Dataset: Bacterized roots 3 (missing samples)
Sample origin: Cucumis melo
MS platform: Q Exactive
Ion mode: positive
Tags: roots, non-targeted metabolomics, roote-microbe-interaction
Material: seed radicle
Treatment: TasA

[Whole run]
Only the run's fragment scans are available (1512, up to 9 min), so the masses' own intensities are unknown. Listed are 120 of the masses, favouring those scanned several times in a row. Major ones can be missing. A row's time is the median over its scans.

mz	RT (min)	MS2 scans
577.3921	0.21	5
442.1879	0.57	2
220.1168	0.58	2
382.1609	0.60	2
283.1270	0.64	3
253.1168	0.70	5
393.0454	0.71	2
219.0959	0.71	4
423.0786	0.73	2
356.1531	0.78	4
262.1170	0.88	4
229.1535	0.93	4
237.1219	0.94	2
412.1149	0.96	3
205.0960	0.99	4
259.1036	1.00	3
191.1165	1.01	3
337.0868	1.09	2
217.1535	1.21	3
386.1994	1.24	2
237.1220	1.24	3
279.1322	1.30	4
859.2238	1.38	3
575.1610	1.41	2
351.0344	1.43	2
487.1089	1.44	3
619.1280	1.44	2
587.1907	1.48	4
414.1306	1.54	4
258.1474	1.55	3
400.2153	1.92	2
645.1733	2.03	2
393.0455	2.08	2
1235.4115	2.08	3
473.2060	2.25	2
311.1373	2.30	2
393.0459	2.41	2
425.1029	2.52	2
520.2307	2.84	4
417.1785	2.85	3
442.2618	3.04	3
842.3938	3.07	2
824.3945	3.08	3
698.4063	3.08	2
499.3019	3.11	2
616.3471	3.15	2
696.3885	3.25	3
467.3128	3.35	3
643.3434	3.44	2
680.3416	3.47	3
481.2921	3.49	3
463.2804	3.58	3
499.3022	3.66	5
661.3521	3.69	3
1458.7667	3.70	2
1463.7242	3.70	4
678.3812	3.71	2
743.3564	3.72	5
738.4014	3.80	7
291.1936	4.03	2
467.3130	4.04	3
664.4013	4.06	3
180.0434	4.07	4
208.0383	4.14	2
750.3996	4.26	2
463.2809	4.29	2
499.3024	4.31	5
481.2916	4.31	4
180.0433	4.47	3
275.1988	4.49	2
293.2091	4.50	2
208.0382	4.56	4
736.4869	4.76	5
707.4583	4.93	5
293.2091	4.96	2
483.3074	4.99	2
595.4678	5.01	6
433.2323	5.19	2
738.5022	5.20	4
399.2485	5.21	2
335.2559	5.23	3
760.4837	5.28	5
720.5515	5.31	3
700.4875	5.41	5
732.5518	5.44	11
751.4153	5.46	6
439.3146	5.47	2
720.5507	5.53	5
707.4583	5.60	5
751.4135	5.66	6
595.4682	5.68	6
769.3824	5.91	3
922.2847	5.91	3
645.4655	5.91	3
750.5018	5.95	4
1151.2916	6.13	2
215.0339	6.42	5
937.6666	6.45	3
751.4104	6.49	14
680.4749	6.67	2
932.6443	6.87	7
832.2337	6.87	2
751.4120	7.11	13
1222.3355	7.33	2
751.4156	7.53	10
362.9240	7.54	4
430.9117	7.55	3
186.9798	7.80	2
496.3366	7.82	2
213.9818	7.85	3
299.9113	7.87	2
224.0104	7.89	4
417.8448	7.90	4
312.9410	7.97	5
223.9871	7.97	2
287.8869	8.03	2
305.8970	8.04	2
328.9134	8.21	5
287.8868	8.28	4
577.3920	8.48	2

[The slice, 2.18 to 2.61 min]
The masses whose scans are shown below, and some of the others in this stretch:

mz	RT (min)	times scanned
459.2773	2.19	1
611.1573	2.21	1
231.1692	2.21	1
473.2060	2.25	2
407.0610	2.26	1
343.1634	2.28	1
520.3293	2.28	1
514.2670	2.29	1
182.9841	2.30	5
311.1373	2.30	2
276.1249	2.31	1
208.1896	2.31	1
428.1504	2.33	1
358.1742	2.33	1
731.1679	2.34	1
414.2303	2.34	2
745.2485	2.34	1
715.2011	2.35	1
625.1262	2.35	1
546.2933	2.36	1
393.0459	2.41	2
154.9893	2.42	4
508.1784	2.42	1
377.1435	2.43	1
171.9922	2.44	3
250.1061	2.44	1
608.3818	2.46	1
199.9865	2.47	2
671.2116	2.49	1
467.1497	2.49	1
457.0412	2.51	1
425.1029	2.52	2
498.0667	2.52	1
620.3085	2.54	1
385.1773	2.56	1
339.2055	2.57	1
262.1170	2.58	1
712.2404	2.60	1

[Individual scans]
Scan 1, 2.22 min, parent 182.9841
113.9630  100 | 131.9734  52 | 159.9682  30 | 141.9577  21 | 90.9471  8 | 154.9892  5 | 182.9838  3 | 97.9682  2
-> Likely inorganic or metal-containing ion.

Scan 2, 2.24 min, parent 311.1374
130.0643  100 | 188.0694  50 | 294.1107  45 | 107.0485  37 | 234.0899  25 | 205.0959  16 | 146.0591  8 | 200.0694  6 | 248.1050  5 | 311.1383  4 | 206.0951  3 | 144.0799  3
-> Tentatively O=C(O)C(Cc1c[nH]c2ccccc12)NCc1ccc(O)cc1 or a related isomer (C18H18N2O3, [M+H]+).
Peaks:
311.1383 precursor
294.1107 C18H16NO3+
248.1050 C17H14NO+
234.0899 C16H12NO+
205.0959 C11H13N2O2+
200.0694 C12H10NO2+
188.0694 C11H10NO2+
146.0591 C9H8NO+
130.0643 C9H8N+
107.0485 C7H7O+
Structure candidates for C18H18N2O3 [M+H]+, most likely first:
O=C(O)C(Cc1c[nH]c2ccccc12)NCc1ccc(O)cc1, p=31%
none of these, p=69%

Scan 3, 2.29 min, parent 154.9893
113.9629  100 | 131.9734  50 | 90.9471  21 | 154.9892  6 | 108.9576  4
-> Likely inorganic or metal-containing ion.

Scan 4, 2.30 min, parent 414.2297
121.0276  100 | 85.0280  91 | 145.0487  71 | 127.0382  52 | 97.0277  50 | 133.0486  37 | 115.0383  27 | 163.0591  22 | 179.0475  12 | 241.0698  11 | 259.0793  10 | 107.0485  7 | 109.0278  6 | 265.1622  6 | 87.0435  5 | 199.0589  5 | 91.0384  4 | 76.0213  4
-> Tentatively hexyl 6-O-pentopyranosylhexopyranoside, CCCCCCOC1OC(COC2OCC(O)C(O)C2O)C(O)C(O)C1O or a related isomer (C17H32O10, [M+NH4]+). Class: Fatty Acyls.
Peaks:
265.1622 C12H25O6+
199.0589 C9H11O5+
179.0475 C13H7O+
163.0591 C6H11O5+
145.0487 C6H9O4+
133.0486 C5H9O4+
127.0382 C6H7O3+
121.0276 C7H5O2+
115.0383 C5H7O3+
109.0278 C6H5O2+
107.0485 C7H7O+
97.0277 C5H5O2+
91.0384 C3H7O3+
87.0435 C4H7O2+
85.0280 C4H5O2+
Structure candidates for C17H32O10 [M+NH4]+, most likely first:
hexyl 6-O-pentopyranosylhexopyranoside, CCCCCCOC1OC(COC2OCC(O)C(O)C2O)C(O)C(O)C1O, p=42%
1-Hexanol arabinosylglucoside, CCCCCCOC1OC(COC2OC(CO)C(O)C2O)C(O)C(O)C1O, p=9%
none of these, p=49%

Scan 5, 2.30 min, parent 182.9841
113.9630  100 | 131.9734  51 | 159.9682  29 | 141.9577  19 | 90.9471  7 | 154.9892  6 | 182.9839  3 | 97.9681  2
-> Likely inorganic or metal-containing ion.

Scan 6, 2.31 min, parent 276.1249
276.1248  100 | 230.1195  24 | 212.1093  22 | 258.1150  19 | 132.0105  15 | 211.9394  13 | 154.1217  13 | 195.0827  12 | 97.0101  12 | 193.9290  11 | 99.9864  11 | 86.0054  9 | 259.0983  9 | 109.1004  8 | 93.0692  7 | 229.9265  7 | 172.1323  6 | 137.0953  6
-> [M+H]+ of C12H21NO4S; best candidate, uncertain: 2-(7-carboxyheptyl)-1,3-thiazolidine-4-carboxylic acid, O=C(O)CCCCCCCC1NC(C(=O)O)CS1. Class: Carboxylic acids and derivatives.
Peaks:
276.1248 precursor
259.0983 C12H19O4S+
258.1150 C12H20NO3S+
230.1195 C11H20NO2S+
212.1093 C11H18NOS+
195.0827 C11H15OS+
172.1323 C9H18NO2+
154.1217 C9H16NO+
137.0953 C9H13O+
132.0105 C4H6NO2S+
109.1004 C8H13+
97.0101 C5H5S+
93.0692 C7H9+
86.0054 C3H4NS+
Structure candidates for C12H21NO4S [M+H]+, most likely first:
2-(7-carboxyheptyl)-1,3-thiazolidine-4-carboxylic acid, O=C(O)CCCCCCCC1NC(C(=O)O)CS1, p=50%
none of these, p=50%

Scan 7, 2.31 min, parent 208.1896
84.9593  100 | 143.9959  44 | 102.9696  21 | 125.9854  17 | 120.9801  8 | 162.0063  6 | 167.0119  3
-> Best ion formula, uncertain: C10H26NO3+. The call may need more than this one scan. Much of the strong signal is not assigned to this ion.

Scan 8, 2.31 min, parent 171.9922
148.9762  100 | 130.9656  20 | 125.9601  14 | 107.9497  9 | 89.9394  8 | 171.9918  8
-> Likely inorganic or metal-containing ion.

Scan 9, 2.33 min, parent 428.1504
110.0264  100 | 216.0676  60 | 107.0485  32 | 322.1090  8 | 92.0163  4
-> Formula candidates: C23H26NO5S+, score 0.79. If right, neutral C23H25NO5S, [M+H]+. Under C23H26NO5S+: assigned ions: 322.1090 C16H20NO4S+, 216.0676 C9H14NO3S+, 110.0264 C2H8NO2S+, 107.0485 C7H7O+, 92.0163 C2H6NOS+.

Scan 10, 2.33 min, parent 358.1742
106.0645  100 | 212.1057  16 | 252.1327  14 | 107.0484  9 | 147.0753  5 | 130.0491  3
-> C19H24N3O4+; most likely C19H23N3O4 as [M+H]+. No structure assigned. Class: Carboxylic acids and derivatives.
Peaks:
252.1327 C12H18N3O3+
212.1057 C14H14NO+
147.0753 C5H11N2O3+
107.0484 C7H7O+
106.0645 C7H8N+
Structure candidates for C19H23N3O4 [M+H]+, most likely first:
NC(CCC(=O)NCc1ccc(NCc2ccccc2O)cc1)C(=O)O (in silico), p=13%
NC(=O)CCC(NCc1ccc(NCc2ccccc2O)cc1)C(=O)O (in silico), p=3%
none of these, p=84%

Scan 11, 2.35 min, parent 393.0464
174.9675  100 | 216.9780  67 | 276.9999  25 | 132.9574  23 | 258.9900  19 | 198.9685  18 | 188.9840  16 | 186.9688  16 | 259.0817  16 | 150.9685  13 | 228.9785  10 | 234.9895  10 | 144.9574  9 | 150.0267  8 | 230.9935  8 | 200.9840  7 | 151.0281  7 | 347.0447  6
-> Likely iron adduct ion: FeC13H21O10+.

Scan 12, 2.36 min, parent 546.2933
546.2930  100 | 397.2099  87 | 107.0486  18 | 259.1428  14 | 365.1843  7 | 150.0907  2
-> By mass alone: 107.0486 C7H7O+. Formula candidates: C32H40N3O5+, score 0.45.

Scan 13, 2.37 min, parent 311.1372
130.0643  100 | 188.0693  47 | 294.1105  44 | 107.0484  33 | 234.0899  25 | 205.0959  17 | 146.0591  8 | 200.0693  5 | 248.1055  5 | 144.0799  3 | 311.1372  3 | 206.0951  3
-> Tentatively O=C(O)C(Cc1c[nH]c2ccccc12)NCc1ccc(O)cc1 or a related isomer (C18H18N2O3, [M+H]+).
Peaks:
311.1372 precursor
294.1105 C18H16NO3+
248.1055 C17H14NO+
234.0899 C16H12NO+
205.0959 C11H13N2O2+
200.0693 C12H10NO2+
188.0693 C11H10NO2+
146.0591 C9H8NO+
130.0643 C9H8N+
107.0484 C7H7O+
Structure candidates for C18H18N2O3 [M+H]+, most likely first:
O=C(O)C(Cc1c[nH]c2ccccc12)NCc1ccc(O)cc1, p=31%
none of these, p=69%

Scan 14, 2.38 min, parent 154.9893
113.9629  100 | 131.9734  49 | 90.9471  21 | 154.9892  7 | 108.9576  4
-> Likely inorganic or metal-containing ion.

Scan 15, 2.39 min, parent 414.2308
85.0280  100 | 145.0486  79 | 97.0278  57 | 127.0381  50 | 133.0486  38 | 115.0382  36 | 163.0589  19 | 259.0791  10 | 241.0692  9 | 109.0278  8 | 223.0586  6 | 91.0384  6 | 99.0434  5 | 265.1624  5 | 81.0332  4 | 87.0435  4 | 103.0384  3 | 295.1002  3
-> C17H36NO10+; most likely C17H32O10 as [M+NH4]+. No structure assigned. Class: Fatty Acyls.
Peaks:
265.1624 C12H25O6+
223.0586 C11H11O5+
163.0589 C6H11O5+
145.0486 C6H9O4+
133.0486 C5H9O4+
127.0381 C6H7O3+
115.0382 C5H7O3+
109.0278 C6H5O2+
99.0434 C5H7O2+
97.0278 C5H5O2+
91.0384 C3H7O3+
85.0280 C4H5O2+
Structure candidates for C17H32O10 [M+NH4]+, most likely first:
hexyl 6-O-pentopyranosylhexopyranoside, CCCCCCOC1OC(COC2OCC(O)C(O)C2O)C(O)C(O)C1O, p=42%
1-Hexanol arabinosylglucoside, CCCCCCOC1OC(COC2OC(CO)C(O)C2O)C(O)C(O)C1O, p=9%
none of these, p=49%

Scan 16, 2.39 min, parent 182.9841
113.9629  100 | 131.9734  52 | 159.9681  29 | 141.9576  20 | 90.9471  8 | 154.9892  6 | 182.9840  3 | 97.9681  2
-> Likely inorganic or metal-containing ion.

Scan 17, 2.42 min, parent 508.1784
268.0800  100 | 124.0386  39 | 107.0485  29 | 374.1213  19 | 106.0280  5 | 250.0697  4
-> Best ion formula, uncertain: C24H30NO11+.
Peaks:
374.1213 C19H20NO7+
268.0800 C12H14NO6+
124.0386 C6H6NO2+
107.0485 C7H7O+
106.0280 C6H4NO+

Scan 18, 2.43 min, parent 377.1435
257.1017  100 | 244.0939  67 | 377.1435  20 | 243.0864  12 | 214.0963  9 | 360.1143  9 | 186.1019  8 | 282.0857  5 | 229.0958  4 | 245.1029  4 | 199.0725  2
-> Likely Riboflavin, Cc1cc2nc3c(=O)[nH]c(=O)nc-3n(CC(O)C(O)C(O)CO)c2cc1C (C17H20N4O6, [M+H]+). Class: Pteridines and derivatives.
Peaks:
377.1435 precursor
282.0857 C15H12N3O3+
257.1017 C13H13N4O2+
244.0939 C12H12N4O2+•
243.0864 C12H11N4O2+
229.0958 C13H13N2O2+
214.0963 C12H12N3O+
186.1019 C11H12N3+
Structure candidates for C17H20N4O6 [M+H]+, most likely first:
Riboflavin, Cc1cc2nc3c(=O)[nH]c(=O)nc-3n(CC(O)C(O)C(O)CO)c2cc1C, p=80%
none of these, p=20%

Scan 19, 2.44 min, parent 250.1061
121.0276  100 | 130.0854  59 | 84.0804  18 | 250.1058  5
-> C13H16NO4+; most likely C13H15NO4 as [M+H]+. No structure assigned.
Peaks:
250.1058 precursor
130.0854 C6H12NO2+
121.0276 C7H5O2+
84.0804 C5H10N+
Structure candidates for C13H15NO4 [M+H]+, most likely first:
1-(4-hydroxybenzoyl)piperidine-2-carboxylic acid, O=C(O)C1CCCCN1C(=O)c1ccc(O)cc1, p=12%
1-(4-hydroxybenzoyl)-2-methylpyrrolidine-2-carboxylic acid, CC1(C(=O)O)CCCN1C(=O)c1ccc(O)cc1, p=5%
none of these, p=83%

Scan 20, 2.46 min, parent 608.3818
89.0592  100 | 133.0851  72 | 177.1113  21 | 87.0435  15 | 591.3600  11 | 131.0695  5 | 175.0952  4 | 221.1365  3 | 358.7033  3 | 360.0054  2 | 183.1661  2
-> Best structure, with high confidence: HO-PEG13-OH, OCCOCCOCCOCCOCCOCCOCCOCCOCCOCCOCCOCCOCCO (C26H54O14, [M+NH4]+). Class: Organooxygen compounds.
Peaks:
177.1113 C8H17O4+
175.0952 C8H15O4+
133.0851 C6H13O3+
131.0695 C6H11O3+
89.0592 C4H9O2+
87.0435 C4H7O2+
Structure candidates for C26H54O14 [M+NH4]+, most likely first:
HO-PEG13-OH, OCCOCCOCCOCCOCCOCCOCCOCCOCCOCCOCCOCCOCCO, p=97%
none of these, p=3%

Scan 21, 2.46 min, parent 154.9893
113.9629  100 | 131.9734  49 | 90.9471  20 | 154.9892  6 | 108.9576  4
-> Likely inorganic or metal-containing ion.

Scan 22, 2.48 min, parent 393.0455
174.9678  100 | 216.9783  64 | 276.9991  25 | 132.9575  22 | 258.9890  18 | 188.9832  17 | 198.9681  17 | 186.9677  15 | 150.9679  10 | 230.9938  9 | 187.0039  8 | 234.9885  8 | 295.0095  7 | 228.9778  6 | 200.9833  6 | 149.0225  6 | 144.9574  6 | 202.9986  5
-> Likely iron adduct ion: FeC13H21O10+.

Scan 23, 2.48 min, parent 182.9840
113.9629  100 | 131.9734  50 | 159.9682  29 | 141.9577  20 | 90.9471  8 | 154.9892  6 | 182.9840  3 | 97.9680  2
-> Likely inorganic or metal-containing ion.

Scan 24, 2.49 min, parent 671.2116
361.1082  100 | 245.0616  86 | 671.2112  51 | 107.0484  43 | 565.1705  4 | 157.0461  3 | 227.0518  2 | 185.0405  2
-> C28H40NaO17+; most likely C28H40O17 as [M+Na]+. No structure assigned.
Peaks:
671.2112 precursor
565.1705 C21H34NaO16+
361.1082 C13H22NaO10+
245.0616 C8H14NaO7+
107.0484 C7H7O+

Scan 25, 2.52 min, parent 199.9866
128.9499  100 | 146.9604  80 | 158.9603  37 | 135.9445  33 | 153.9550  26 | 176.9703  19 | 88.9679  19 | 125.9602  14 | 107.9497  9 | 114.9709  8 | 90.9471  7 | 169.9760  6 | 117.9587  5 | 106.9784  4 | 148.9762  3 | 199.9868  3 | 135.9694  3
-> Likely inorganic or metal-containing ion.

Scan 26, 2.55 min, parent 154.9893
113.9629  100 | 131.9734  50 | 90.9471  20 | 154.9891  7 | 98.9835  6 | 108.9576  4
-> Likely inorganic or metal-containing ion.

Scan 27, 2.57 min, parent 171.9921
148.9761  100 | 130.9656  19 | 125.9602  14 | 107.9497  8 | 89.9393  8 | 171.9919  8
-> Likely inorganic or metal-containing ion.

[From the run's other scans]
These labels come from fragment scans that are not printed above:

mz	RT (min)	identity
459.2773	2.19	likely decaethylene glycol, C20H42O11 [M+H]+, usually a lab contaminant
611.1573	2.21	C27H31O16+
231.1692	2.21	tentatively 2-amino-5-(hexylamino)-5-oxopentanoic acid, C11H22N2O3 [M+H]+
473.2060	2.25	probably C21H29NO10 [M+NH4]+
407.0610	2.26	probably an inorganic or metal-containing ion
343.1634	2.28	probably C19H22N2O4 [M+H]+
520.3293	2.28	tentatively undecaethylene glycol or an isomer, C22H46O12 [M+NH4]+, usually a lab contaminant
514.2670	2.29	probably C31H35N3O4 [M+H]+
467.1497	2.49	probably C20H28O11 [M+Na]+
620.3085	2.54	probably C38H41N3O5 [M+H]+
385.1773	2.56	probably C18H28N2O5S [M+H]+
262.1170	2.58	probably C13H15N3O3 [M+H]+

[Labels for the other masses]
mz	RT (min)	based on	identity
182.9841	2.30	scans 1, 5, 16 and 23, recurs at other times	probably an inorganic or metal-containing ion (perhaps background, or a peak's tail)
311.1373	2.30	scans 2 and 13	tentatively O=C(O)C(Cc1c[nH]c2ccccc12)NCc1ccc(O)cc1 or an isomer, C18H18N2O3 [M+H]+
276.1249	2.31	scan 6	tentatively 2-(7-carboxyheptyl)-1,3-thiazolidine-4-carboxylic acid, C12H21NO4S [M+H]+
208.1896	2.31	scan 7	tentatively C10H26NO3+ (the spectrum may be mixed)
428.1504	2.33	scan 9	no label
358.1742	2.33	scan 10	probably C19H23N3O4 [M+H]+
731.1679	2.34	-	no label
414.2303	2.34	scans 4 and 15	tentatively hexyl 6-O-pentopyranosylhexopyranoside or an isomer, C17H32O10 [M+NH4]+
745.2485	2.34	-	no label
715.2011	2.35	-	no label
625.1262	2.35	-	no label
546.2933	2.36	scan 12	no label
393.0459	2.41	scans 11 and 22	probably an iron adduct ion
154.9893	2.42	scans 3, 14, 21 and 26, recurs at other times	probably an inorganic or metal-containing ion (perhaps background, or a peak's tail)
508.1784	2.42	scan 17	tentatively C24H30NO11+
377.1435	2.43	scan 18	likely Riboflavin, C17H20N4O6 [M+H]+
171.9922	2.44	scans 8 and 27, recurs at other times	probably an inorganic or metal-containing ion (perhaps background, or a peak's tail)
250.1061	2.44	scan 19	probably C13H15NO4 [M+H]+
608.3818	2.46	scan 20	HO-PEG13-OH, C26H54O14 [M+NH4]+, usually a lab contaminant
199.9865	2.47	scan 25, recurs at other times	probably an inorganic or metal-containing ion (perhaps background, or a peak's tail)
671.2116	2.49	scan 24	probably C28H40O17 [M+Na]+
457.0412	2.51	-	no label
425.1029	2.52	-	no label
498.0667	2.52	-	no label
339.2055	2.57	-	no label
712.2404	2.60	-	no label